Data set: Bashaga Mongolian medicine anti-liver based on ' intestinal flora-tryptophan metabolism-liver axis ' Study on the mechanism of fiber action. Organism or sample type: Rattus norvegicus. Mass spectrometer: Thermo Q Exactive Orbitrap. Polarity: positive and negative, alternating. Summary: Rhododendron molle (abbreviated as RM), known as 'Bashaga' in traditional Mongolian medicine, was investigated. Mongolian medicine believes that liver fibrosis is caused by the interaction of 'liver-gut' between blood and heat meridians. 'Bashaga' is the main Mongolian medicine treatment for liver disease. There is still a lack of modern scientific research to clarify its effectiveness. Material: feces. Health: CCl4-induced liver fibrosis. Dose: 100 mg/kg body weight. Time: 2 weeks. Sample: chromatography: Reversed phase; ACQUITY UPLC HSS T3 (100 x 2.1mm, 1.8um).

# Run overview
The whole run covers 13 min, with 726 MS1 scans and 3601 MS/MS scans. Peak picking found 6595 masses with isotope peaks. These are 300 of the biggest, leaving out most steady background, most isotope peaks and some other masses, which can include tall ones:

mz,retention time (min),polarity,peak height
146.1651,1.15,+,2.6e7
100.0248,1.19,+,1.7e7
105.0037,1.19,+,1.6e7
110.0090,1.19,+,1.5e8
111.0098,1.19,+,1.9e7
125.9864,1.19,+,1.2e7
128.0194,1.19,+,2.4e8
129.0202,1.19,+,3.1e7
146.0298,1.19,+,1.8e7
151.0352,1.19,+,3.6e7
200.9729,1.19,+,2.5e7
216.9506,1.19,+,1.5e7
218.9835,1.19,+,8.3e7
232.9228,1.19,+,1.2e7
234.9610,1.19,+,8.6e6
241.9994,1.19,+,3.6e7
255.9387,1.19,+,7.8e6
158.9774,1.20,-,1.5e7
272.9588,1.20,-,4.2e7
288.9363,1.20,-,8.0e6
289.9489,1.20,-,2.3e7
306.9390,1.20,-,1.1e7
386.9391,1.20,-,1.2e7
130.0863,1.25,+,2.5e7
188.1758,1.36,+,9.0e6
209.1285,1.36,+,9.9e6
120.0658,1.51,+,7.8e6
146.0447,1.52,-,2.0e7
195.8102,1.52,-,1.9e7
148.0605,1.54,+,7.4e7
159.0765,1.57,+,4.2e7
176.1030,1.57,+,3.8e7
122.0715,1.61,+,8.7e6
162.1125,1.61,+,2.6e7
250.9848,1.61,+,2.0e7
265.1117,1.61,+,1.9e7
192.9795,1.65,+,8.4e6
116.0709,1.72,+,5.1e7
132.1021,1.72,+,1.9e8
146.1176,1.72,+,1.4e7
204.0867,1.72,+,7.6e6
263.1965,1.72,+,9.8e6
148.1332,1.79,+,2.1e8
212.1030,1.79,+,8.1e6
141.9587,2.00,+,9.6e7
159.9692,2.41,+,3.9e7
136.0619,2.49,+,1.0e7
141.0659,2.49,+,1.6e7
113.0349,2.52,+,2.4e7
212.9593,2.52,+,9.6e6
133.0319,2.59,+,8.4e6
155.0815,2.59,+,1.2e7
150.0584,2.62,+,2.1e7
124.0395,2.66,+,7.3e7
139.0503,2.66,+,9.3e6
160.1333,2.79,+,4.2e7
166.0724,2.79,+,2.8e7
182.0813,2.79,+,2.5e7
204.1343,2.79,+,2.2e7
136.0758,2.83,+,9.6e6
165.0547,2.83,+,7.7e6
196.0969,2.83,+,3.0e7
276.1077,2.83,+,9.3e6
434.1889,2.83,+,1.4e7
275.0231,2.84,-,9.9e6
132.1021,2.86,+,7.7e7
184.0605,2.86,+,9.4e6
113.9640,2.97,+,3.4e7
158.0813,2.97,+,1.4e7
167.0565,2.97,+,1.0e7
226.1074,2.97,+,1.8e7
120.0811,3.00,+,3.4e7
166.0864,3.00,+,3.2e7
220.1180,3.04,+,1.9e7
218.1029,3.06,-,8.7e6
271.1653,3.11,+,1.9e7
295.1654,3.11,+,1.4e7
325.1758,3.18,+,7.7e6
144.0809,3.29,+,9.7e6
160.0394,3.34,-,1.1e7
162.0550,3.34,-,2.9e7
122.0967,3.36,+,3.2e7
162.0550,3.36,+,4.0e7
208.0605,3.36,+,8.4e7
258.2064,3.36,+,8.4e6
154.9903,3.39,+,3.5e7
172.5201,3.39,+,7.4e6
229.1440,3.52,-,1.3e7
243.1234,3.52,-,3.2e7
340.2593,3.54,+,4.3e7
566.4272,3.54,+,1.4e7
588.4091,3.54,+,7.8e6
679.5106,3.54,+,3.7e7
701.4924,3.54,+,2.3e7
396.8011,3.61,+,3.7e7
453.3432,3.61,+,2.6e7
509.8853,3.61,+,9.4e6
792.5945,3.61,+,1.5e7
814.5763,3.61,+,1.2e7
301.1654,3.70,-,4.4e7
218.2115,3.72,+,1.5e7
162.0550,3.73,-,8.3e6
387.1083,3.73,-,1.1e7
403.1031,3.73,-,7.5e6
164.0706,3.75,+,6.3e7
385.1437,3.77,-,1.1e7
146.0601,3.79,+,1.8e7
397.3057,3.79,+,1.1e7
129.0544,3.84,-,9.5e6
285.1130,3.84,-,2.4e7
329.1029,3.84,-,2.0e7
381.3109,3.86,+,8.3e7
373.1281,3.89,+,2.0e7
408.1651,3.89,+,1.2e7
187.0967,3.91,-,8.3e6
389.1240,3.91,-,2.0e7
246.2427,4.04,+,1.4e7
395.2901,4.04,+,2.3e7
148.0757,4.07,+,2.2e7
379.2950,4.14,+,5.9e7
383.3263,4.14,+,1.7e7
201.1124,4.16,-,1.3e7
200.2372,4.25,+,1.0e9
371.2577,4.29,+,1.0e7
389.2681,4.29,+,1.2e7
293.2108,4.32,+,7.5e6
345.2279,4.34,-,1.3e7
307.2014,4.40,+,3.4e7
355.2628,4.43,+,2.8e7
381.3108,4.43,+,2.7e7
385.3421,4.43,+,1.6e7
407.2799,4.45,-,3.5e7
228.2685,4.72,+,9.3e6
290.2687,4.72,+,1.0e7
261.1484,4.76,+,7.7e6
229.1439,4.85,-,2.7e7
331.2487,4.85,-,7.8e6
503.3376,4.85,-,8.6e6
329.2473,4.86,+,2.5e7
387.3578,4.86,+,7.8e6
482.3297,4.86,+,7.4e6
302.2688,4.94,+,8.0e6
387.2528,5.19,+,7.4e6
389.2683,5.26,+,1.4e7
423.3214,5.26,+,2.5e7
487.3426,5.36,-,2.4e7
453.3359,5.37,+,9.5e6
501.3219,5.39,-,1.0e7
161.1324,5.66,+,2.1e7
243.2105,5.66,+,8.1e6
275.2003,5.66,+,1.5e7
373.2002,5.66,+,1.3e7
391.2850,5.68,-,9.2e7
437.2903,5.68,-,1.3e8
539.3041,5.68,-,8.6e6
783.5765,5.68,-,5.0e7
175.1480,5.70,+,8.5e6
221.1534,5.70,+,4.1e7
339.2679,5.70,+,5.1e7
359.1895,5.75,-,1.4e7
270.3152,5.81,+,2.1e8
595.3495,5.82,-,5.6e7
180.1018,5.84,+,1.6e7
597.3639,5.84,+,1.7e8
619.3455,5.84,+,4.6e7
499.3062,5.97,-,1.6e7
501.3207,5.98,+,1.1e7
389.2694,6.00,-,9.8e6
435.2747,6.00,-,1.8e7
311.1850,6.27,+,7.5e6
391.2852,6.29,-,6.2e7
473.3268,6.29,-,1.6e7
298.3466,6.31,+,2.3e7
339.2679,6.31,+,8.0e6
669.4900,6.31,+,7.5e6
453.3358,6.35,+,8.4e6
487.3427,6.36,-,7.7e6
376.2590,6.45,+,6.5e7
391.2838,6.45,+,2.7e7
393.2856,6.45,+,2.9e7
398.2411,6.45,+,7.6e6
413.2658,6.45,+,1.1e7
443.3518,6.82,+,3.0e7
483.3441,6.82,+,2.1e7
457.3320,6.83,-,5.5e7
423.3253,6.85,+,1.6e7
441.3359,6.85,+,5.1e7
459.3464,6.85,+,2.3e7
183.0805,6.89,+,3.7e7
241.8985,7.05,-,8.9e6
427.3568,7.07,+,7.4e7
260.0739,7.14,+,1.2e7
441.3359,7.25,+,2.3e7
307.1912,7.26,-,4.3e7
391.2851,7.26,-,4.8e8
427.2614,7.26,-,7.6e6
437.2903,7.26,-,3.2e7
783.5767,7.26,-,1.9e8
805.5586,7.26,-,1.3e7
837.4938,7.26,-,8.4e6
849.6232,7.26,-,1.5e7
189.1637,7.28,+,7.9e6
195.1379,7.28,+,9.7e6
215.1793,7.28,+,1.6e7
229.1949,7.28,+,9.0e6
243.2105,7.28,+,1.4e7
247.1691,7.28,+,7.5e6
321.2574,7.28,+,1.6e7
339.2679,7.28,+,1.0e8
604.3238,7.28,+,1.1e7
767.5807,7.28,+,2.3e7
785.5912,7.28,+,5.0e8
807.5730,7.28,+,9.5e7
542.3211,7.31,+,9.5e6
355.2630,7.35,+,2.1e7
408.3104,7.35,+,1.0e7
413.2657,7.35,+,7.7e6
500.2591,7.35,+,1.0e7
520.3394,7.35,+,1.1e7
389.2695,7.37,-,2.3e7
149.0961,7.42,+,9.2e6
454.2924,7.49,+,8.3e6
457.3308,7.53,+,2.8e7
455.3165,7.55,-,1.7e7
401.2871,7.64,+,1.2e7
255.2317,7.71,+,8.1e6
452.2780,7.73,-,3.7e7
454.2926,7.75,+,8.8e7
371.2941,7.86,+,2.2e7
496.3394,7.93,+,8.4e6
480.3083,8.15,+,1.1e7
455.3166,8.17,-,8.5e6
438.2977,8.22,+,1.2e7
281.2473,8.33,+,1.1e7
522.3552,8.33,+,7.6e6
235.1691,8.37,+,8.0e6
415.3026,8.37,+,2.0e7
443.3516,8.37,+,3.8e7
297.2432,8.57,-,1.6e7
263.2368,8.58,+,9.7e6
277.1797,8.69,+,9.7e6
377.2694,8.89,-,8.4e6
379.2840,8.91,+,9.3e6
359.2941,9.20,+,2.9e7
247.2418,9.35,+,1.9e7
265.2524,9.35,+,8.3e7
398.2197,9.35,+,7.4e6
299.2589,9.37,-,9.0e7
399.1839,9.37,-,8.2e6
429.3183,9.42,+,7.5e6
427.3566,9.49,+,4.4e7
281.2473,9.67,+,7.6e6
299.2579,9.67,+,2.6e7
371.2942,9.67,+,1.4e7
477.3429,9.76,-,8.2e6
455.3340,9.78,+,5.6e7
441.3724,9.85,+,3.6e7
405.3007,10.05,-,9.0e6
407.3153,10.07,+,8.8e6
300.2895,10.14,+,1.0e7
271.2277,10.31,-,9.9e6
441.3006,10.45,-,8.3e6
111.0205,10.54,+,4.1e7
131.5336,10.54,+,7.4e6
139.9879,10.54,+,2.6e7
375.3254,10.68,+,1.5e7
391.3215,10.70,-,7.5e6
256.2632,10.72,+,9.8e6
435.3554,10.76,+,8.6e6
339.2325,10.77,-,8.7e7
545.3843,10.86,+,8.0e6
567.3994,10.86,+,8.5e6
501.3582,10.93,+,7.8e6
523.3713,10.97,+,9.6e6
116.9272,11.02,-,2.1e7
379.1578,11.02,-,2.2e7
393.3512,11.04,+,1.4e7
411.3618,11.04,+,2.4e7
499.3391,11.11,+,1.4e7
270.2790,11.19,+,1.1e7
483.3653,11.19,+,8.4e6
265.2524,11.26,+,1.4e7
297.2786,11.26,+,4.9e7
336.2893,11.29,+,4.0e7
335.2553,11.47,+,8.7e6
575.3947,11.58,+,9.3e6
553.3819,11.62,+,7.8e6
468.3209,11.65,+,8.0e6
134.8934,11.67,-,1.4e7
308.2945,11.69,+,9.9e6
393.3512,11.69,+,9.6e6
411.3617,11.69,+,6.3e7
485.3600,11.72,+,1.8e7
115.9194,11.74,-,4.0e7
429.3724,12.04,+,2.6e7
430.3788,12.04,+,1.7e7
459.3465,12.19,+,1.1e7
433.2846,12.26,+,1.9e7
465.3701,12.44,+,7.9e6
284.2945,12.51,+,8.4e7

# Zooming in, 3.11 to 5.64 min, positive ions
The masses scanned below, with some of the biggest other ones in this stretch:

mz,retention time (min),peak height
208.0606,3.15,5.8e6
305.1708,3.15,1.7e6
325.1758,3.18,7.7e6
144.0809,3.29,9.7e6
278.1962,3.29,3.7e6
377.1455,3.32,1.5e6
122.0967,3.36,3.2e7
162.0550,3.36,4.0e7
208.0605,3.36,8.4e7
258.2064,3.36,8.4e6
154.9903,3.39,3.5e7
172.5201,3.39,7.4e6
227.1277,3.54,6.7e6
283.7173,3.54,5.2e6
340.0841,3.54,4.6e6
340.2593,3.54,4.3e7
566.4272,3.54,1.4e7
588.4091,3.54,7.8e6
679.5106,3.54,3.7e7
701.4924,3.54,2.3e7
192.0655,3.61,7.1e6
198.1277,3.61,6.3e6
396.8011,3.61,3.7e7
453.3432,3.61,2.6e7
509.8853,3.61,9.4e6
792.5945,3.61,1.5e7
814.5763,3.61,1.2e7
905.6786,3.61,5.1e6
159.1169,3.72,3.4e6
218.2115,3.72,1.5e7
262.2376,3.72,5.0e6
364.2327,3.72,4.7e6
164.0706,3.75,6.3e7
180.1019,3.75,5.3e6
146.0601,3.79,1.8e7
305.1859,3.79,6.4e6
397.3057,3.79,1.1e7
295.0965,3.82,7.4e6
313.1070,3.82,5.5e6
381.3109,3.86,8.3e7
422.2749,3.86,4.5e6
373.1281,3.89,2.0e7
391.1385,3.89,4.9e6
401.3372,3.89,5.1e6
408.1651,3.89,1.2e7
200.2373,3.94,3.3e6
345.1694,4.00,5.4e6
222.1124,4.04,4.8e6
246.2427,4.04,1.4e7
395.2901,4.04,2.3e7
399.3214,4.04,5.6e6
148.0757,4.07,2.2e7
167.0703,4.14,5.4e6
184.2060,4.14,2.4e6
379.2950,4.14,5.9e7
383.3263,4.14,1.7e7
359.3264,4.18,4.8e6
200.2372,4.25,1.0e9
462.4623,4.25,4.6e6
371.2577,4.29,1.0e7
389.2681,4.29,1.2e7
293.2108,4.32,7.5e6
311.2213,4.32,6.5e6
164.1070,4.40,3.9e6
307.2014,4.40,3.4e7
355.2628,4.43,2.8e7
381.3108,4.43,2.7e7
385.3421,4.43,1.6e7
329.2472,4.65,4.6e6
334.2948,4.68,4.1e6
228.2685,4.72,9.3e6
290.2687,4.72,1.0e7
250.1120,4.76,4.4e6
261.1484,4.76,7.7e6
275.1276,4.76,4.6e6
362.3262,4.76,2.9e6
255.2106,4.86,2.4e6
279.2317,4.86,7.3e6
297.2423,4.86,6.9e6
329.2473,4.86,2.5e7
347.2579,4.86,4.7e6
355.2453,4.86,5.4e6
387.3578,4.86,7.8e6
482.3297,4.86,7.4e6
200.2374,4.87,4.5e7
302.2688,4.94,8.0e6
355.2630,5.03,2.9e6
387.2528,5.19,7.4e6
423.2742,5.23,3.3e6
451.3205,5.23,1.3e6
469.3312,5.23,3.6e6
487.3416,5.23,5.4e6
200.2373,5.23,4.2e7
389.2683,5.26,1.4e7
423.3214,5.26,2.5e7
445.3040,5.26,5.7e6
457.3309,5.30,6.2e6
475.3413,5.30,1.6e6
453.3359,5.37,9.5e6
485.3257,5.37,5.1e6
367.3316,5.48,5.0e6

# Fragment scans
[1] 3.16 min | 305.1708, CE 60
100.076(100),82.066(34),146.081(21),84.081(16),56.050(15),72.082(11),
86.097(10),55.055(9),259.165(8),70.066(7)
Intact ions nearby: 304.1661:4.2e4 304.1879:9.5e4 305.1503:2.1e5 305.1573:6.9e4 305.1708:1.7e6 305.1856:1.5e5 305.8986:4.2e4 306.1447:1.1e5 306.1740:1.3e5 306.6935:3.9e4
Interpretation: Likely formula C13H24N2O6 ([M+H]+, ion C13H25N2O6+). Confidence 0.94. Likely class: Carboxylic acids and derivatives.
Assigned peaks: m/z 55.055 C4H7+; m/z 56.050 C3H6N+; m/z 70.066 C4H8N+; m/z 72.082 C4H10N+; m/z 82.066 C5H8N+; m/z 84.081 C5H10N+; m/z 86.097 C5H12N+; m/z 100.076 C5H10NO+; m/z 146.081 C6H12NO3+ (C7H13NO3 lost)
Possible structures for C13H24N2O6 [M+H]+ (probability): CCC(C)C(NC(=O)C(NC(C)C(=O)O)C(C)O)C(=O)O (in silico) (5%); CCC(C)C(NC(=O)C(C)NC(C(=O)O)C(C)O)C(=O)O (in silico) (5%); other (90%)

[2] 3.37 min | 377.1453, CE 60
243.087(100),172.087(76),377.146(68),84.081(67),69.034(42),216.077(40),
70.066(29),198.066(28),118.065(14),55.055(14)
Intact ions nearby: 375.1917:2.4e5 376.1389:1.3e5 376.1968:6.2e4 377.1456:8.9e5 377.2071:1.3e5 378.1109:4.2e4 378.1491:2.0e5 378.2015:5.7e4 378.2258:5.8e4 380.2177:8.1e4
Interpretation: [M+H]+ of C17H20N4O6, probably Riboflavin, Cc1cc2nc3c(=O)[nH]c(=O)nc-3n(CC(O)C(O)C(O)CO)c2cc1C. Confidence 0.86. Likely class: Pteridines and derivatives.
Assigned peaks: m/z 55.055 C4H7+; m/z 69.034 C4H5O+; m/z 70.066 C4H8N+; m/z 84.081 C5H10N+; m/z 118.065 C8H8N+; m/z 172.087 C10H10N3+; m/z 198.066 C11H8N3O+ (C6H13NO5 lost); m/z 216.077 C11H10N3O2+ (C6H11NO4 lost); m/z 243.087 C11H15O6+ (C6H6N4 lost); m/z 377.146 C17H21N4O6+ precursor
Possible structures for C17H20N4O6 [M+H]+ (probability): Riboflavin, Cc1cc2nc3c(=O)[nH]c(=O)nc-3n(CC(O)C(O)C(O)CO)c2cc1C (86%); Cc1cc2nc3[nH]c(=O)n(CC(O)C(O)C(O)CO)c(=O)c3nc2cc1C (3%); other (11%)

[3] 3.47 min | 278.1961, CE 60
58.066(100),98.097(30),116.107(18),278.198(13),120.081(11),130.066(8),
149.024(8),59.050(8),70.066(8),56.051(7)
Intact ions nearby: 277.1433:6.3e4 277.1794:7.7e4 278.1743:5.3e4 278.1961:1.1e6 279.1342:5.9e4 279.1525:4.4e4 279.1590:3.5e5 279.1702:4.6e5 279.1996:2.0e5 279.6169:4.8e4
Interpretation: Best ion formula, uncertain: C13H28NO5+. Confidence 0.67.
Assigned peaks: m/z 56.051 C3H6N+; m/z 58.066 C3H8N+; m/z 59.050 C3H7O+; m/z 70.066 C4H8N+; m/z 98.097 C6H12N+ (C7H16O5 lost); m/z 116.107 C6H14NO+ (C7H14O4 lost); m/z 120.081 C8H10N+; m/z 130.066 C9H8N+; m/z 278.198 C13H28NO5+ precursor

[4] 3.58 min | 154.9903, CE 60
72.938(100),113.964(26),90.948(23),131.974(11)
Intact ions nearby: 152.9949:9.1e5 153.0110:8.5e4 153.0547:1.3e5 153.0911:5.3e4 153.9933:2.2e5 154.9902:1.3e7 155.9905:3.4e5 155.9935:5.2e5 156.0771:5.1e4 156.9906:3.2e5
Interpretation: Reads as inorganic or metal-containing ion. Confidence 0.80.

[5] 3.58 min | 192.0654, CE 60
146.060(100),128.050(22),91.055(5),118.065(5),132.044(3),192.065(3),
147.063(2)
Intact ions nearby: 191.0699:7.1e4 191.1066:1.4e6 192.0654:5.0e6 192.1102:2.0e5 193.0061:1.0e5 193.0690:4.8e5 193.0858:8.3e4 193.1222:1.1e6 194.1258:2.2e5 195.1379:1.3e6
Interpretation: [M+H]+ of C10H9NO3, probably (2-oxo-2,3-dihydro-1H-indol-3-yl)acetic acid, O=C(O)CC1C(O)=Nc2ccccc21. Confidence 0.71. Likely class: Indoles and derivatives.
Assigned peaks: m/z 91.055 C7H7+ benzyl/tropylium; m/z 118.065 C8H8N+ (C2H2O3 lost); m/z 128.050 C9H6N+ (CH2O2 + H2O lost); m/z 146.060 C9H8NO+ (CH2O2 lost); m/z 192.065 C10H10NO3+ precursor
Possible structures for C10H9NO3 [M+H]+ (probability): (2-oxo-2,3-dihydro-1H-indol-3-yl)acetic acid, O=C(O)CC1C(O)=Nc2ccccc21 (71%); other (29%)

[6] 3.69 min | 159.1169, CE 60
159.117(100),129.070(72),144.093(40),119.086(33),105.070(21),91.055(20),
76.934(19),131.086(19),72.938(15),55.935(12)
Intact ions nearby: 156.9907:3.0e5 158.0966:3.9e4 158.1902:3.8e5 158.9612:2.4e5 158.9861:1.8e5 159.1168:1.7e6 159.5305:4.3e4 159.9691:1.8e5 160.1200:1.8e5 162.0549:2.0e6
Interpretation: Composition C12H15+; not identified further. Confidence 1.00.
Assigned peaks: m/z 91.055 C7H7+ (C5H8 lost); m/z 105.070 C8H9+ (C4H6 lost); m/z 119.086 C9H11+ (C3H4 lost); m/z 129.070 C10H9+ (C2H6 lost); m/z 131.086 C10H11+ (C2H4 lost); m/z 144.093 C11H12+•; m/z 159.117 C12H15+ precursor

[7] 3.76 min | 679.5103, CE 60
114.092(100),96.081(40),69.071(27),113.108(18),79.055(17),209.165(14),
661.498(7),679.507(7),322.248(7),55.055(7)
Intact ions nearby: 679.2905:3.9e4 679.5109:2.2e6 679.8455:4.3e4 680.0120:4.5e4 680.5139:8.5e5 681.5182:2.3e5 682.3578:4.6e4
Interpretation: [M+H]+ of C36H66N6O6, probably O=C1CCCCCNC(=O)CCCCCNC(=O)CCCCCNC(=O)CCCCCNC(=O)CCCCCNC(=O)CCCCCN1. Confidence 0.73. Likely class: Lactams.
Assigned peaks: m/z 55.055 C4H7+; m/z 69.071 C5H9+; m/z 79.055 C6H7+; m/z 96.081 C6H10N+; m/z 113.108 C6H13N2+; m/z 114.092 C6H12NO+; m/z 209.165 C12H21N2O+; m/z 679.507 C36H67N6O6+ precursor
Possible structures for C36H66N6O6 [M+H]+ (probability): O=C1CCCCCNC(=O)CCCCCNC(=O)CCCCCNC(=O)CCCCCNC(=O)CCCCCNC(=O)CCCCCN1 (73%); other (27%)

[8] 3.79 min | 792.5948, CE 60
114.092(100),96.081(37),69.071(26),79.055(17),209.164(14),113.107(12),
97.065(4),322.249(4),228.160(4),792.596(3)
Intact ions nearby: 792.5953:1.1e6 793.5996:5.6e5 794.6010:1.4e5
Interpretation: Best ion formula, uncertain: C42H78N7O7+. Confidence 0.54.
Assigned peaks: m/z 69.071 C5H9+; m/z 79.055 C6H7+; m/z 96.081 C6H10N+; m/z 113.107 C6H13N2+; m/z 114.092 C6H12NO+; m/z 209.164 C10H19N5+•; m/z 792.596 C42H78N7O7+ precursor
Possible structures for C42H77N7O7 [M+H]+ (probability): O=C1CCCCCNC(=O)CCCCCNC(=O)CCCCCNC(=O)CCCCCNC(=O)CCCCCNC(=O)CCCCCNC(=O)CCCCCN1 (38%); other (62%)

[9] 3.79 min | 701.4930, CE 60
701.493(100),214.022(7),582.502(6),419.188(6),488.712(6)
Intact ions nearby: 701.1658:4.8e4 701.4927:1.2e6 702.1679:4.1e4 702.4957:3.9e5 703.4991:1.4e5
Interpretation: Elutes with scan 7, and together they fit one molecule, C36H66N6O6, as [M+H]+ there and [M+Na]+ here. That would make the ion C36H66N6NaO6+.

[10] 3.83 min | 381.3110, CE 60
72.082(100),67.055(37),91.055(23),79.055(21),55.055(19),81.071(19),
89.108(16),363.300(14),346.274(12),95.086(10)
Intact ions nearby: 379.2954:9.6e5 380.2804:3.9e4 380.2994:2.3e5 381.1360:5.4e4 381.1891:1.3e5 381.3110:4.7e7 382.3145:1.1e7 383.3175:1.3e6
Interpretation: Likely formula C22H40N2O3 ([M+H]+, ion C22H41N2O3+). Confidence 0.74.
Assigned peaks: m/z 55.055 C4H7+; m/z 67.055 C5H7+; m/z 72.082 C4H10N+; m/z 79.055 C6H7+; m/z 81.071 C6H9+; m/z 89.108 C4H13N2+; m/z 91.055 C7H7+; m/z 95.086 C7H11+

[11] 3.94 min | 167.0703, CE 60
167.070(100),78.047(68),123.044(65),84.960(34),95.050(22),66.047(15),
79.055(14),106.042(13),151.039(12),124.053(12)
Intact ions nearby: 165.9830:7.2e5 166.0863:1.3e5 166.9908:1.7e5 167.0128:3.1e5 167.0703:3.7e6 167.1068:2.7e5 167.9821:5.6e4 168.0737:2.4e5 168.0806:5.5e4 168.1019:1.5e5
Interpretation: Composition C9H11O3+; not identified further. Confidence 0.99.
Assigned peaks: m/z 78.047 C6H6+•; m/z 79.055 C6H7+ (C3H4O3 lost); m/z 95.050 C6H7O+ (C3H4O2 lost); m/z 106.042 C7H6O+•; m/z 123.044 C7H7O2+ (C2H4O lost); m/z 124.053 C7H8O2+•; m/z 151.039 C8H7O3+ (CH4 lost); m/z 167.070 C9H11O3+ precursor

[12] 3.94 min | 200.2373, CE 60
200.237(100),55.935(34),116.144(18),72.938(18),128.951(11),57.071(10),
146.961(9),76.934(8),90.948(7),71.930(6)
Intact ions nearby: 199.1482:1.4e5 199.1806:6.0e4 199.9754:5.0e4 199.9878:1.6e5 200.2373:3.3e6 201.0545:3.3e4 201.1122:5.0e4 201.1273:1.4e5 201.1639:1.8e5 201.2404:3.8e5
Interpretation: Best ion formula, uncertain: C13H30N+.

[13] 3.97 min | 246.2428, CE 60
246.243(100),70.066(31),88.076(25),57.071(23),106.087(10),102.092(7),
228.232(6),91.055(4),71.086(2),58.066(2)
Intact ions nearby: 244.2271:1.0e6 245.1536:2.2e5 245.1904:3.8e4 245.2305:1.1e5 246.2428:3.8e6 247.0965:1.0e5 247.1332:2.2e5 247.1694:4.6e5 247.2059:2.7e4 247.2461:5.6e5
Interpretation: Composition C14H32NO2+; not identified further. Confidence 1.00.
Assigned peaks: m/z 57.071 C4H9+ (C10H23NO2 lost); m/z 71.086 C5H11+ (C9H21NO2 lost); m/z 246.243 C14H32NO2+ precursor

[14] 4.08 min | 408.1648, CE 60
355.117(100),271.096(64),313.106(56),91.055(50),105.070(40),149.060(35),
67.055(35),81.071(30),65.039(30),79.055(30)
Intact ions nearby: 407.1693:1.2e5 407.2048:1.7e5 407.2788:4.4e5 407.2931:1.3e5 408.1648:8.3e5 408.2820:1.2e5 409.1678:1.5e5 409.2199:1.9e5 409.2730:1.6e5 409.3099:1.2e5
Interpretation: Likely formula C20H22O8 ([M+NH4]+, ion C20H26NO8+). Confidence 0.84.
Assigned peaks: m/z 65.039 C5H5+; m/z 67.055 C5H7+; m/z 79.055 C6H7+; m/z 81.071 C6H9+; m/z 91.055 C7H7+; m/z 105.070 C8H9+; m/z 149.060 C9H9O2+

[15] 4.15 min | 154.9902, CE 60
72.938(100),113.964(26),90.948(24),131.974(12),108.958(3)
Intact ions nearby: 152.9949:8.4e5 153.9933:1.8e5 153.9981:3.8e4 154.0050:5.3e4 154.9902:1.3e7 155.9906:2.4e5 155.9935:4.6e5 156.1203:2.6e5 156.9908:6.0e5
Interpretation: Reads as inorganic or metal-containing ion. Confidence 0.80.

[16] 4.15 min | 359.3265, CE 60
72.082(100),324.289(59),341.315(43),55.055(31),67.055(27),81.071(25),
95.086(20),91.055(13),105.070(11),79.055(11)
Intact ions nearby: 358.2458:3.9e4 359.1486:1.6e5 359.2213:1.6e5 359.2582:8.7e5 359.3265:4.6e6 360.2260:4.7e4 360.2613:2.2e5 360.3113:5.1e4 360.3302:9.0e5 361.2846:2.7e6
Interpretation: Likely formula C20H42N2O3 ([M+H]+, ion C20H43N2O3+). Confidence 0.94.
Assigned peaks: m/z 55.055 C4H7+; m/z 67.055 C5H7+; m/z 72.082 C4H10N+; m/z 79.055 C6H7+; m/z 81.071 C6H9+; m/z 91.055 C7H7+; m/z 95.086 C7H11+; m/z 105.070 C8H9+
Possible structures for C20H42N2O3 [M+H]+ (probability): NCCCCNC(=O)CCCCCCCCC(O)CCCCCCO (in silico) (9%); NCCCCNC(=O)CCCCCCCC(O)CCCCCCCO (in silico) (7%); other (84%)

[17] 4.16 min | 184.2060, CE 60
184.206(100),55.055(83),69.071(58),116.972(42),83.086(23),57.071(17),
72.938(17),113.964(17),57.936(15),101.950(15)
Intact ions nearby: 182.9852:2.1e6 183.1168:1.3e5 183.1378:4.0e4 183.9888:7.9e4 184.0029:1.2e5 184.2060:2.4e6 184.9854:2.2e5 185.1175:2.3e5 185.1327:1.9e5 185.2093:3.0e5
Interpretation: Composition C12H26N+; not identified further. Confidence 0.91.
Assigned peaks: m/z 55.055 C4H7+ (C8H19N lost); m/z 57.071 C4H9+ (C8H17N lost); m/z 69.071 C5H9+ (C7H17N lost); m/z 83.086 C6H11+ (C6H15N lost); m/z 184.206 C12H26N+ precursor

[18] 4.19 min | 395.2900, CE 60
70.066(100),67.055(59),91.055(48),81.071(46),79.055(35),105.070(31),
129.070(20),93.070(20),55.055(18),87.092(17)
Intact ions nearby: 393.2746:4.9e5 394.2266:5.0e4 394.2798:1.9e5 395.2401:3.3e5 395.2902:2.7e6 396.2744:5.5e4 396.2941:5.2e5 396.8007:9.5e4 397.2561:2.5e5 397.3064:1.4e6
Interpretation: Best ion formula, uncertain: C22H39N2O4+. Confidence 0.69.
Assigned peaks: m/z 55.055 C4H7+; m/z 67.055 C5H7+; m/z 70.066 C4H8N+; m/z 79.055 C6H7+; m/z 81.071 C6H9+; m/z 87.092 C4H11N2+; m/z 91.055 C7H7+; m/z 93.070 C7H9+; m/z 105.070 C8H9+; m/z 129.070 C10H9+

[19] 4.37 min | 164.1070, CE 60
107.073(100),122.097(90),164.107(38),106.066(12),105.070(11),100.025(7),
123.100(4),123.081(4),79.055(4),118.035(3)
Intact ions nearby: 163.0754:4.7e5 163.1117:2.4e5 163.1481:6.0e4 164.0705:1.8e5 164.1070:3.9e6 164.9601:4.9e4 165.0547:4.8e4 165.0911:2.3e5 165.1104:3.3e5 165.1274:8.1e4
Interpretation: Likely formula C10H13NO ([M+H]+, ion C10H14NO+). Confidence 0.98. Likely class: Benzene and substituted derivatives.
Assigned peaks: m/z 105.070 C8H9+ (C2H5NO lost); m/z 106.066 C7H8N+ (C3H6O lost); m/z 107.073 C7H9N+•; m/z 122.097 C8H12N+ (C2H2O lost); m/z 164.107 C10H14NO+ precursor
Possible structures for C10H13NO [M+H]+ (probability): N-(2,4-Dimethylphenyl)acetamide, CC(=O)Nc1ccc(C)cc1C (5%); N-(5-methyl-3-methylidenecyclohexa-1,5-dien-1-yl)acetamide, C=C1C=C(NC(C)=O)C=C(C)C1 (5%); N-(3,4-dimethylphenyl)acetamide, CC(=O)Nc1ccc(C)c(C)c1 (3%); other (87%)

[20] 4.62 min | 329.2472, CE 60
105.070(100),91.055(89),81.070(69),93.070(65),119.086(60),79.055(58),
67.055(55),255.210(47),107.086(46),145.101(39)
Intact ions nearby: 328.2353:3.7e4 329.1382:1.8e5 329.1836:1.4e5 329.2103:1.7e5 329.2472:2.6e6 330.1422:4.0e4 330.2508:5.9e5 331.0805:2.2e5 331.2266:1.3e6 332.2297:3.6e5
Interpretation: Composition C22H33O2+; not identified further. Confidence 1.00. Likely class: Fatty Acyls.
Assigned peaks: m/z 67.055 C5H7+; m/z 79.055 C6H7+; m/z 81.070 C6H9+; m/z 91.055 C7H7+; m/z 93.070 C7H9+; m/z 105.070 C8H9+; m/z 107.086 C8H11+; m/z 119.086 C9H11+; m/z 145.101 C11H13+ (C11H20O2 lost)

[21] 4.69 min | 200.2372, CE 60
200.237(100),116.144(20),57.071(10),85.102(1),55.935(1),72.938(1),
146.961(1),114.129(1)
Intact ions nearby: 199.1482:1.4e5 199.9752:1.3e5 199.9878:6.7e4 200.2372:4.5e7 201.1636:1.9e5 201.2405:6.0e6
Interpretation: Composition C13H30N+; not identified further. Confidence 1.00. Likely class: Organonitrogen compounds.
Assigned peaks: m/z 57.071 C4H9+ (C9H21N lost); m/z 85.102 C6H13+ (C7H17N lost); m/z 116.144 C7H18N+ (C6H12 lost); m/z 200.237 C13H30N+ precursor

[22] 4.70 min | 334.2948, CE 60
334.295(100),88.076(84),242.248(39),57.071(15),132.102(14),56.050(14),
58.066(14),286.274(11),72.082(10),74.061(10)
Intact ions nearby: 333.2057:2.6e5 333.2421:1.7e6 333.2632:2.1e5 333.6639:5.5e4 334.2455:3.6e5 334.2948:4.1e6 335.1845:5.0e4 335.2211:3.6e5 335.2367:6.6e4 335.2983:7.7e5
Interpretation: Composition C18H40NO4+; not identified further. Confidence 0.97. Likely class: Organonitrogen compounds.
Assigned peaks: m/z 56.050 C3H6N+; m/z 57.071 C4H9+; m/z 58.066 C3H8N+; m/z 72.082 C4H10N+; m/z 74.061 C3H8NO+; m/z 88.076 C4H10NO+; m/z 132.102 C6H14NO2+; m/z 334.295 C18H40NO4+ precursor

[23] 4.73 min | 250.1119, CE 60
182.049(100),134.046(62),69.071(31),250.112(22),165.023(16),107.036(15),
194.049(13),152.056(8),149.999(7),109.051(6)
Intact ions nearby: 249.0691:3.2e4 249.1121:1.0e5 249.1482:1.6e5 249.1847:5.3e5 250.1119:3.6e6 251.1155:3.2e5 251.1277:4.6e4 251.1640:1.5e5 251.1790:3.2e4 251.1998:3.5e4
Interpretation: Likely formula C11H15N5S ([M+H]+, ion C11H16N5S+). Confidence 0.95. Likely class: Imidazopyrimidines.
Assigned peaks: m/z 69.071 C5H9+ (C6H7N5S lost); m/z 107.036 C4H3N4+ (C7H13NS lost); m/z 109.051 C4H5N4+ (C7H11NS lost); m/z 134.046 C5H4N5+ (C6H12S lost); m/z 165.023 C6H5N4S+ (C5H11N lost); m/z 182.049 C6H8N5S+ (C5H8 lost); m/z 194.049 C7H8N5S+ (C4H8 lost); m/z 250.112 C11H16N5S+ precursor
Possible structures for C11H15N5S [M+H]+ (probability): N-(3-methylbut-2-enyl)-2-methylsulfanyl-7H-purin-6-amine, CSc1nc(NCC=C(C)C)c2[nH]cnc2n1 (34%); other (66%)

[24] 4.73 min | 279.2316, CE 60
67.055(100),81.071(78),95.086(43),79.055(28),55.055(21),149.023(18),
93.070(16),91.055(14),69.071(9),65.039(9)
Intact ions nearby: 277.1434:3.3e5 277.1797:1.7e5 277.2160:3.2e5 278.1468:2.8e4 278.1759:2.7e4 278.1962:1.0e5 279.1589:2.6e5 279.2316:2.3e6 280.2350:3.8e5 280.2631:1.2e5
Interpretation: Composition C18H31O2+; not identified further. Confidence 1.00. Likely class: Fatty Acyls.
Assigned peaks: m/z 55.055 C4H7+; m/z 65.039 C5H5+; m/z 67.055 C5H7+; m/z 69.071 C5H9+; m/z 79.055 C6H7+; m/z 81.071 C6H9+ (C12H22O2 lost); m/z 91.055 C7H7+ (C11H24O2 lost); m/z 93.070 C7H9+ (C11H22O2 lost); m/z 95.086 C7H11+ (C11H20O2 lost)

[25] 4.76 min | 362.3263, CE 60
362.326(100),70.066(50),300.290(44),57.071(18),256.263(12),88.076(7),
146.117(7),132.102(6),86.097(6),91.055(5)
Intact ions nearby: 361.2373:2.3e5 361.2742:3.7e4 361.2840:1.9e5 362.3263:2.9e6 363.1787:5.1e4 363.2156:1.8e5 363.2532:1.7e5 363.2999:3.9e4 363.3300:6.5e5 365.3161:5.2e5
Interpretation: Tentatively CCCCCCCCCCCCN(CCOCCO)CCOCCO or a related isomer (C20H43NO4, [M+H]+). Confidence 0.62. Likely class: Organonitrogen compounds.
Assigned peaks: m/z 57.071 C4H9+; m/z 70.066 C4H8N+; m/z 86.097 C5H12N+; m/z 88.076 C4H10NO+; m/z 91.055 C7H7+; m/z 132.102 C6H14NO2+; m/z 146.117 C7H16NO2+; m/z 362.326 C20H44NO4+ precursor

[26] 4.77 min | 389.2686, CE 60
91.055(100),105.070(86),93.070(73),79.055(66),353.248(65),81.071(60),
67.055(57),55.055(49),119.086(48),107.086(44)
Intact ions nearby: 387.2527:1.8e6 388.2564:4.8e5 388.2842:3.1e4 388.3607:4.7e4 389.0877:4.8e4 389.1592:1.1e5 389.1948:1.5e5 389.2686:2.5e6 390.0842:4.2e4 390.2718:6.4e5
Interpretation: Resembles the [M+H-H2O]+ spectrum of Gitoxigenin (CC12CCC(O)CC1CCC1C2CCC2(C)C(C3=CC(=O)OC3)C(O)CC12O, m/z 373.2373); the precursor differs by +CH4. Ion formula C24H37O4+. The formula is firmer than the structure.
Assigned peaks: m/z 67.055 C5H7+; m/z 79.055 C6H7+; m/z 81.071 C6H9+; m/z 91.055 C7H7+; m/z 93.070 C7H9+; m/z 105.070 C8H9+; m/z 107.086 C8H11+; m/z 119.086 C9H11+

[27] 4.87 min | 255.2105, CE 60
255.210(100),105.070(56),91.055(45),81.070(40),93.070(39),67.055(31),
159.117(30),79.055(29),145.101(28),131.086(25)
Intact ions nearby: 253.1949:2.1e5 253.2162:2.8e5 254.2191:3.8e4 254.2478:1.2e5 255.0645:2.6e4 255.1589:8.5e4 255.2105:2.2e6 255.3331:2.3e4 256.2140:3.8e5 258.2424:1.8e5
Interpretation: Composition C19H27+; not identified further. Confidence 1.00.
Assigned peaks: m/z 67.055 C5H7+ (C14H20 lost); m/z 79.055 C6H7+ (C13H20 lost); m/z 81.070 C6H9+ (C13H18 lost); m/z 91.055 C7H7+ (C12H20 lost); m/z 93.070 C7H9+ (C12H18 lost); m/z 105.070 C8H9+ (C11H18 lost); m/z 131.086 C10H11+ (C9H16 lost); m/z 145.101 C11H13+ (C8H14 lost); m/z 159.117 C12H15+ (C7H12 lost); m/z 255.210 C19H27+ precursor

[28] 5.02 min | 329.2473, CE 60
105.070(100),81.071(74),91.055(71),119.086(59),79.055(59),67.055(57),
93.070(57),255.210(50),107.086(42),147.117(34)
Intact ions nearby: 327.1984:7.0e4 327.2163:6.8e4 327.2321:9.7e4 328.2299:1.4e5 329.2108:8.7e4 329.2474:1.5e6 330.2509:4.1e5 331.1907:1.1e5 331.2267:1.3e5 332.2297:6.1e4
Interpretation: Composition C22H33O2+; not identified further. Confidence 1.00. Likely class: Fatty Acyls.
Assigned peaks: m/z 67.055 C5H7+; m/z 79.055 C6H7+; m/z 81.071 C6H9+; m/z 91.055 C7H7+; m/z 93.070 C7H9+; m/z 105.070 C8H9+; m/z 107.086 C8H11+; m/z 119.086 C9H11+; m/z 147.117 C11H15+ (C11H18O2 lost)

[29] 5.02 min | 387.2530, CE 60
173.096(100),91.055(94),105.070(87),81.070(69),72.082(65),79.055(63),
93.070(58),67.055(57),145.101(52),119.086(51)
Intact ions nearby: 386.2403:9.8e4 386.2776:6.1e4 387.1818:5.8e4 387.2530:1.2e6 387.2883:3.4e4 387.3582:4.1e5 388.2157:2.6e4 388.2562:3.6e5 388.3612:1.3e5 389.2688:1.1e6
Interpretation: Composition C24H35O4+; not identified further. Confidence 1.00.
Assigned peaks: m/z 67.055 C5H7+; m/z 79.055 C6H7+; m/z 81.070 C6H9+; m/z 91.055 C7H7+; m/z 93.070 C7H9+; m/z 105.070 C8H9+; m/z 119.086 C9H11+; m/z 145.101 C11H13+; m/z 173.096 C12H13O+

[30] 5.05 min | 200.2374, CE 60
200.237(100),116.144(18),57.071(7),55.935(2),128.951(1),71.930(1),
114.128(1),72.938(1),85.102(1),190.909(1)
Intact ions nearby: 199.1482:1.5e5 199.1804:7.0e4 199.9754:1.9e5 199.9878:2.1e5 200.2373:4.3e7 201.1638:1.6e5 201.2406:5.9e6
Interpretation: Composition C13H30N+; not identified further. Confidence 1.00. Likely class: Organonitrogen compounds.
Assigned peaks: m/z 57.071 C4H9+ (C9H21N lost); m/z 85.102 C6H13+ (C7H17N lost); m/z 114.128 C7H16N+ (C6H14 lost); m/z 116.144 C7H18N+ (C6H12 lost); m/z 200.237 C13H30N+ precursor

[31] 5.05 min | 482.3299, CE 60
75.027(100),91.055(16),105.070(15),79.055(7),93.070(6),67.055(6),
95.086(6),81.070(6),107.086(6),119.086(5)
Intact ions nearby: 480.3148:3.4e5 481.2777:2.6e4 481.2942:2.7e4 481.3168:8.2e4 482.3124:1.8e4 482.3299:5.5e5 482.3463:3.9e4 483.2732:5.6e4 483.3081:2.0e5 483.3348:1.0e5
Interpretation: Composition C27H48NO4S+; not identified further. Confidence 0.98. Likely class: Steroids and steroid derivatives.
Assigned peaks: m/z 67.055 C5H7+; m/z 75.027 C3H7S+; m/z 79.055 C6H7+; m/z 81.070 C6H9+; m/z 91.055 C7H7+; m/z 93.070 C7H9+; m/z 95.086 C7H11+; m/z 105.070 C8H9+; m/z 107.086 C8H11+; m/z 119.086 C9H11+

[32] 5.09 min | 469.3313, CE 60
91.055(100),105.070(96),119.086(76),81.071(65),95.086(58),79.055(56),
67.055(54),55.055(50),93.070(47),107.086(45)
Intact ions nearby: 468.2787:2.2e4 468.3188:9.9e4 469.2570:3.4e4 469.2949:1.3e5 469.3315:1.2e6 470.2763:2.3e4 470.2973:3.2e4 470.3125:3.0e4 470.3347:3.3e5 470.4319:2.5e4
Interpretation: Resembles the [M+H]+ spectrum of Enoxolone (CC1(C(=O)O)CCC2(C)CCC3(C)C(=C2C1)CC(=O)C1C2(C)CCC(O)C(C)(C)C2CCC13C, m/z 471.3469); the precursor differs by -H2. Ion C30H45O4+, neutral C30H44O4. Likely change: two fewer hydrogens (one more ring or double bond). The formula is firmer than the structure.
Assigned peaks: m/z 55.055 C4H7+; m/z 67.055 C5H7+; m/z 79.055 C6H7+; m/z 81.071 C6H9+; m/z 91.055 C7H7+; m/z 93.070 C7H9+; m/z 95.086 C7H11+; m/z 105.070 C8H9+; m/z 107.086 C8H11+; m/z 119.086 C9H11+

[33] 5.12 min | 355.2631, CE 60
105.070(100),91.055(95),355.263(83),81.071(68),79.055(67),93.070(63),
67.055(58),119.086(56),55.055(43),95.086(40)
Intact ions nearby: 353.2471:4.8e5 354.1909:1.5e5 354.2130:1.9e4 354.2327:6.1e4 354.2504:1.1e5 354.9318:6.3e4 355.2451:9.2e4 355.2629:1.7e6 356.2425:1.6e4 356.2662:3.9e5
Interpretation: Composition C24H35O2+; not identified further. Confidence 0.99. Likely class: Steroids and steroid derivatives.
Assigned peaks: m/z 55.055 C4H7+; m/z 67.055 C5H7+; m/z 79.055 C6H7+; m/z 81.071 C6H9+; m/z 91.055 C7H7+; m/z 93.070 C7H9+; m/z 95.086 C7H11+; m/z 105.070 C8H9+; m/z 119.086 C9H11+; m/z 355.263 C24H35O2+ precursor

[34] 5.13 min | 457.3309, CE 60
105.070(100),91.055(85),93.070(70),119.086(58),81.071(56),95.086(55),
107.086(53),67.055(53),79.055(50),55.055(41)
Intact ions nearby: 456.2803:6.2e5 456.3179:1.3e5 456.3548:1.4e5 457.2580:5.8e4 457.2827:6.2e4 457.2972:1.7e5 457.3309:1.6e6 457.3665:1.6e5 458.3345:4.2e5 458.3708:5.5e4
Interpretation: Level 3: related to the [M+H]+ ion of Zizyberanalic acid, C=C(C)C1CCC2(C(=O)O)CCC3(C)C(CCC4C5(C)C(C=O)C(O)C(C)(C)C5CCC43C)C12, with -CH2 (-14.0157 Da). Formula C29H44O4, [M+H]+. Most simply one CH2 fewer (demethylated form or lower homolog), position undetermined. The link is tentative.
Assigned peaks: m/z 55.055 C4H7+; m/z 67.055 C5H7+; m/z 79.055 C6H7+; m/z 81.071 C6H9+; m/z 91.055 C7H7+; m/z 93.070 C7H9+; m/z 95.086 C7H11+; m/z 105.070 C8H9+; m/z 107.086 C8H11+; m/z 119.086 C9H11+

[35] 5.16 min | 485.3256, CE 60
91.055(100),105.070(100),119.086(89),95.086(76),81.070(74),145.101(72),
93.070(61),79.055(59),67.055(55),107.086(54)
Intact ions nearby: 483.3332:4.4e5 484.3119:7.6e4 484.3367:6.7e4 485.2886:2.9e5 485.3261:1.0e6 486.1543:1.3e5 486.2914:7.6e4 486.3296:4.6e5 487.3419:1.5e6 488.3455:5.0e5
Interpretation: Composition C30H45O5+; not identified further. Confidence 1.00.
Assigned peaks: m/z 67.055 C5H7+; m/z 79.055 C6H7+; m/z 81.070 C6H9+; m/z 91.055 C7H7+; m/z 93.070 C7H9+; m/z 95.086 C7H11+; m/z 105.070 C8H9+; m/z 107.086 C8H11+; m/z 119.086 C9H11+; m/z 145.101 C11H13+

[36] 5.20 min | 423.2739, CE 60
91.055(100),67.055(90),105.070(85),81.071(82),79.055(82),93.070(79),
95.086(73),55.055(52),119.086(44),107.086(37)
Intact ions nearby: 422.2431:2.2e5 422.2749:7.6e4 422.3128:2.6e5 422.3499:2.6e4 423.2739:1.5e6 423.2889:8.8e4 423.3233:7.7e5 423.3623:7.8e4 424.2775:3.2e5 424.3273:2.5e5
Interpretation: Composition C24H39O6+; not identified further. Confidence 0.99.
Assigned peaks: m/z 55.055 C4H7+; m/z 67.055 C5H7+; m/z 79.055 C6H7+; m/z 81.071 C6H9+; m/z 91.055 C7H7+; m/z 93.070 C7H9+; m/z 95.086 C7H11+; m/z 105.070 C8H9+; m/z 107.086 C8H11+; m/z 119.086 C9H11+

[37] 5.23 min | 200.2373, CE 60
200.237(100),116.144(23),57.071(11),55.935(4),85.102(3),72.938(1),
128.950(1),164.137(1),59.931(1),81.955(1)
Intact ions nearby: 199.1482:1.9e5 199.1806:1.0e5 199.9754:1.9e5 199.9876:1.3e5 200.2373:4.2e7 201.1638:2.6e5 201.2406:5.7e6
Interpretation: Composition C13H30N+; not identified further. Confidence 1.00. Likely class: Organonitrogen compounds.
Assigned peaks: m/z 57.071 C4H9+ (C9H21N lost); m/z 85.102 C6H13+ (C7H17N lost); m/z 116.144 C7H18N+ (C6H12 lost); m/z 200.237 C13H30N+ precursor

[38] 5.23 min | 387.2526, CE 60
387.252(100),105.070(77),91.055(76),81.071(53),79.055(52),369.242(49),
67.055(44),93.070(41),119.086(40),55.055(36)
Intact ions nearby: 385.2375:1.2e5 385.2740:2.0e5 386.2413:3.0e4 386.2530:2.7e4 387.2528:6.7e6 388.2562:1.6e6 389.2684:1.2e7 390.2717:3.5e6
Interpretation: [M+H]+ of C24H34O4. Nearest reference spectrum Bufalin, CC12CCC(O)CC1CCC1C2CCC2(C)C(c3ccc(=O)oc3)CCC12O; the fit is partial, so an isomer is as likely. Belongs to Steroids and steroid derivatives.
Assigned peaks: m/z 67.055 C5H7+; m/z 79.055 C6H7+; m/z 81.071 C6H9+; m/z 91.055 C7H7+; m/z 93.070 C7H9+; m/z 105.070 C8H9+; m/z 119.086 C9H11+; m/z 387.252 C24H35O4+ precursor

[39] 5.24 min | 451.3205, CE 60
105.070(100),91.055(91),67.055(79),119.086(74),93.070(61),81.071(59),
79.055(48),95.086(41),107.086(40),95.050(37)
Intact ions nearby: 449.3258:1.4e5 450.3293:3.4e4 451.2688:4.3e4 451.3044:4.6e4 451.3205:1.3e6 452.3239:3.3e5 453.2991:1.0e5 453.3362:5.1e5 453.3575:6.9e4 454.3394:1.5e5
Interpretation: Composition C30H43O3+; not identified further. Confidence 1.00.
Assigned peaks: m/z 67.055 C5H7+; m/z 79.055 C6H7+; m/z 81.071 C6H9+; m/z 91.055 C7H7+; m/z 93.070 C7H9+; m/z 95.050 C6H7O+; m/z 95.086 C7H11+; m/z 105.070 C8H9+; m/z 107.086 C8H11+; m/z 119.086 C9H11+

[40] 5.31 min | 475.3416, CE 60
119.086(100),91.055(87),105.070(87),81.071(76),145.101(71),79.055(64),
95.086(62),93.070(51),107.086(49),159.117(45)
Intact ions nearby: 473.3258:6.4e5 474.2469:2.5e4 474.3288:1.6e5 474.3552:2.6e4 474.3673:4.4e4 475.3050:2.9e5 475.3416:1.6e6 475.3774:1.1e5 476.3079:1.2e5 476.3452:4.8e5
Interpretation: Best ion formula, uncertain: C29H47O5+. Confidence 0.65.
Assigned peaks: m/z 79.055 C6H7+; m/z 81.071 C6H9+; m/z 91.055 C7H7+; m/z 93.070 C7H9+; m/z 95.086 C7H11+; m/z 105.070 C8H9+; m/z 107.086 C8H11+; m/z 119.086 C9H11+; m/z 145.101 C11H13+; m/z 159.117 C12H15+

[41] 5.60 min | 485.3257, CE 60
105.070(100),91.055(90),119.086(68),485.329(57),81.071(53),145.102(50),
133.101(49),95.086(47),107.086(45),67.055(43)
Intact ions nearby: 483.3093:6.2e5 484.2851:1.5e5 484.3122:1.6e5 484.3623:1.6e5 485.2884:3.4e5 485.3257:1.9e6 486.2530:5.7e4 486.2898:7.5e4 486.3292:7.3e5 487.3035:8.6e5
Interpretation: Composition C30H45O5+; not identified further. Confidence 1.00.
Assigned peaks: m/z 67.055 C5H7+; m/z 81.071 C6H9+; m/z 91.055 C7H7+; m/z 95.086 C7H11+; m/z 105.070 C8H9+; m/z 107.086 C8H11+; m/z 119.086 C9H11+; m/z 133.101 C10H13+; m/z 145.102 C11H13+; m/z 485.329 C30H45O5+ precursor

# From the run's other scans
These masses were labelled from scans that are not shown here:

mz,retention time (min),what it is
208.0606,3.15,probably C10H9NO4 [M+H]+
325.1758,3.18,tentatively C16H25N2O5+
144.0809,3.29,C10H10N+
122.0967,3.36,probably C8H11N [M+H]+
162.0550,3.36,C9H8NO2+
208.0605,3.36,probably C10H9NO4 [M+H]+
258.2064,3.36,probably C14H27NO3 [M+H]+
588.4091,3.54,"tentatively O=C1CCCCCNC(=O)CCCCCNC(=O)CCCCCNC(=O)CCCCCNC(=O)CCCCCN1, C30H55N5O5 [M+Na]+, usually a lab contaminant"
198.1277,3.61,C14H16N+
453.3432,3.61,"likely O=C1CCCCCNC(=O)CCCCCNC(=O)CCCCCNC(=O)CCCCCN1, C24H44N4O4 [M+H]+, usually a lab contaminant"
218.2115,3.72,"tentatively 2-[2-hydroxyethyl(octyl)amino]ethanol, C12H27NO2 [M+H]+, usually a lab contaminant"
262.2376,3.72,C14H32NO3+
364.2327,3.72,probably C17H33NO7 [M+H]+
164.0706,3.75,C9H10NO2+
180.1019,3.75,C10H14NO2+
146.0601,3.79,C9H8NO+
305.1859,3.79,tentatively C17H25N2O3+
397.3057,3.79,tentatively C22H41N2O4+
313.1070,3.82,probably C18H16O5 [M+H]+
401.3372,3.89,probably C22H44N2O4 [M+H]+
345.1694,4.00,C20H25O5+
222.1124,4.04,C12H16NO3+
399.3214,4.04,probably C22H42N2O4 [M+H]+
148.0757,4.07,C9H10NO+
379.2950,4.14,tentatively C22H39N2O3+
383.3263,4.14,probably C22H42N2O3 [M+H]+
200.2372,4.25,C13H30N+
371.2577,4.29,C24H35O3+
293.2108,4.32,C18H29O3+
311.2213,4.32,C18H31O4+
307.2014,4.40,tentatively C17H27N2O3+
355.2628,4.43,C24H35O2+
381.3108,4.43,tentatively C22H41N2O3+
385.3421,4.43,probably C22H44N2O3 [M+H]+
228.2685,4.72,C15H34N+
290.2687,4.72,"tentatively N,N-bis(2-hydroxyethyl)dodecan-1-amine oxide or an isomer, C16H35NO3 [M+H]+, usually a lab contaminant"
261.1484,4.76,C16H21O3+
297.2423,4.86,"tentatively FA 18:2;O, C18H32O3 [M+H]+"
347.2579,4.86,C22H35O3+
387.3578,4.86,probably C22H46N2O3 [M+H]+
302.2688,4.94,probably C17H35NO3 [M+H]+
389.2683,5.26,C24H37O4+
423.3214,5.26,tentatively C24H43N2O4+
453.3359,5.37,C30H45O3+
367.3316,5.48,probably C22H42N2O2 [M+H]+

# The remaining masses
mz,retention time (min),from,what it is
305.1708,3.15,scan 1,probably C13H24N2O6 [M+H]+
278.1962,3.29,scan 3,tentatively C13H28NO5+
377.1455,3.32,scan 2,"likely Riboflavin, C17H20N4O6 [M+H]+"
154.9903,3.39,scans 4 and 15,probably an inorganic or metal-containing ion
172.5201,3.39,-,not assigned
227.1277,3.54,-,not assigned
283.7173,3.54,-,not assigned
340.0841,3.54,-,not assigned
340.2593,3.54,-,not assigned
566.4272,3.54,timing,"probably [M+H]+ of the molecule that gives 588.4091 (C30H55N5O5), usually a lab contaminant"
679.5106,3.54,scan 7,"likely O=C1CCCCCNC(=O)CCCCCNC(=O)CCCCCNC(=O)CCCCCNC(=O)CCCCCNC(=O)CCCCCN1, C36H66N6O6 [M+H]+, usually a lab contaminant"
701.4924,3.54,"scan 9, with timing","probably [M+Na]+ of the molecule that gives 679.5106 (C36H66N6O6), usually a lab contaminant"
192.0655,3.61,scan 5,"likely (2-oxo-2,3-dihydro-1H-indol-3-yl)acetic acid, C10H9NO3 [M+H]+"
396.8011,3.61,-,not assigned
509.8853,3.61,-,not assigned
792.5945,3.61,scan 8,tentatively C42H78N7O7+
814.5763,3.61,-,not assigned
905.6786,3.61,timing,"probably [2M+H]+ of the molecule that gives 453.3432 (likely O=C1CCCCCNC(=O)CCCCCNC(=O)CCCCCNC(=O)CCCCCN1), usually a lab contaminant"
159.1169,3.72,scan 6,C12H15+
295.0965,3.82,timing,probably [M+H-H2O]+ of the molecule that gives 313.1070 (C18H16O5)
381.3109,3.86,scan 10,probably C22H40N2O3 [M+H]+
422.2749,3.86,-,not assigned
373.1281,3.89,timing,probably [M+H-H2O]+ of the molecule that gives 408.1651 (C20H22O8)
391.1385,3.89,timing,probably [M+H]+ of the molecule that gives 408.1651 (C20H22O8)
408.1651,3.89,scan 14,probably C20H22O8 [M+NH4]+
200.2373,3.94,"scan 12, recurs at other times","tentatively C13H30N+ (perhaps background, or a peak's tail)"
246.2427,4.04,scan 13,C14H32NO2+
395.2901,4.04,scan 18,tentatively C22H39N2O4+
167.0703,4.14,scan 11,C9H11O3+
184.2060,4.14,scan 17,C12H26N+
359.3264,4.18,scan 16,probably C20H42N2O3 [M+H]+
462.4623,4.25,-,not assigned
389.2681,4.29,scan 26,C24H37O4+
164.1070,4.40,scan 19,probably C10H13NO [M+H]+
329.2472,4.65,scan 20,C22H33O2+
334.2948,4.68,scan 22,C18H40NO4+
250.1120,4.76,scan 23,probably C11H15N5S [M+H]+
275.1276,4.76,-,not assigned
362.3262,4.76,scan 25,"tentatively CCCCCCCCCCCCN(CCOCCO)CCOCCO or an isomer, C20H43NO4 [M+H]+, usually a lab contaminant"
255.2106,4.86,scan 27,C19H27+
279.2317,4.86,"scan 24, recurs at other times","C18H31O2+ (perhaps background, or a peak's tail)"
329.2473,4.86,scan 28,C22H33O2+
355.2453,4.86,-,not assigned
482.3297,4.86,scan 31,C27H48NO4S+
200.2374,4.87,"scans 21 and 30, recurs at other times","C13H30N+ (perhaps background, or a peak's tail)"
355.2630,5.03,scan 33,C24H35O2+
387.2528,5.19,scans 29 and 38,"tentatively Bufalin or an isomer, C24H34O4 [M+H]+"
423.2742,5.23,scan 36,C24H39O6+
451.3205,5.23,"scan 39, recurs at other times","C30H43O3+ (perhaps background, or a peak's tail)"
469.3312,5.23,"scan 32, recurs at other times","probably C30H44O4 [M+H]+ (perhaps background, or a peak's tail)"
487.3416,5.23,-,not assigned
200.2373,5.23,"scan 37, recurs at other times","C13H30N+ (perhaps background, or a peak's tail)"
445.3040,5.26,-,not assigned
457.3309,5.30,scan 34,probably C29H44O4 [M+H]+
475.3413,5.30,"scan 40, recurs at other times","tentatively C29H47O5+ (perhaps background, or a peak's tail)"
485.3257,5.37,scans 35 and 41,C30H45O5+

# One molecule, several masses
- At 3.54 min, 2 masses probably come from one molecule, likely O=C1CCCCCNC(=O)CCCCCNC(=O)CCCCCNC(=O)CCCCCNC(=O)CCCCCNC(=O)CCCCCN1 (C36H66N6O6), usually a lab contaminant: 679.5106 [M+H]+ and 701.4924 [M+Na]+.
- At 3.54 min, 2 masses probably come from one molecule, tentatively O=C1CCCCCNC(=O)CCCCCNC(=O)CCCCCNC(=O)CCCCCNC(=O)CCCCCN1 (C30H55N5O5), usually a lab contaminant: 588.4091 [M+Na]+ and 566.4272 [M+H]+.
- At 3.61 min, 2 masses probably come from one molecule, likely O=C1CCCCCNC(=O)CCCCCNC(=O)CCCCCNC(=O)CCCCCN1 (C24H44N4O4), usually a lab contaminant: 453.3432 [M+H]+ and 905.6786 [2M+H]+.
- At 3.82 min, 2 masses probably come from one molecule, C18H16O5: 313.1070 [M+H]+ and 295.0965 [M+H-H2O]+.
- At 3.89 min, 3 masses probably come from one molecule, C20H22O8: 408.1651 [M+NH4]+, 391.1385 [M+H]+ and 373.1281 [M+H-H2O]+.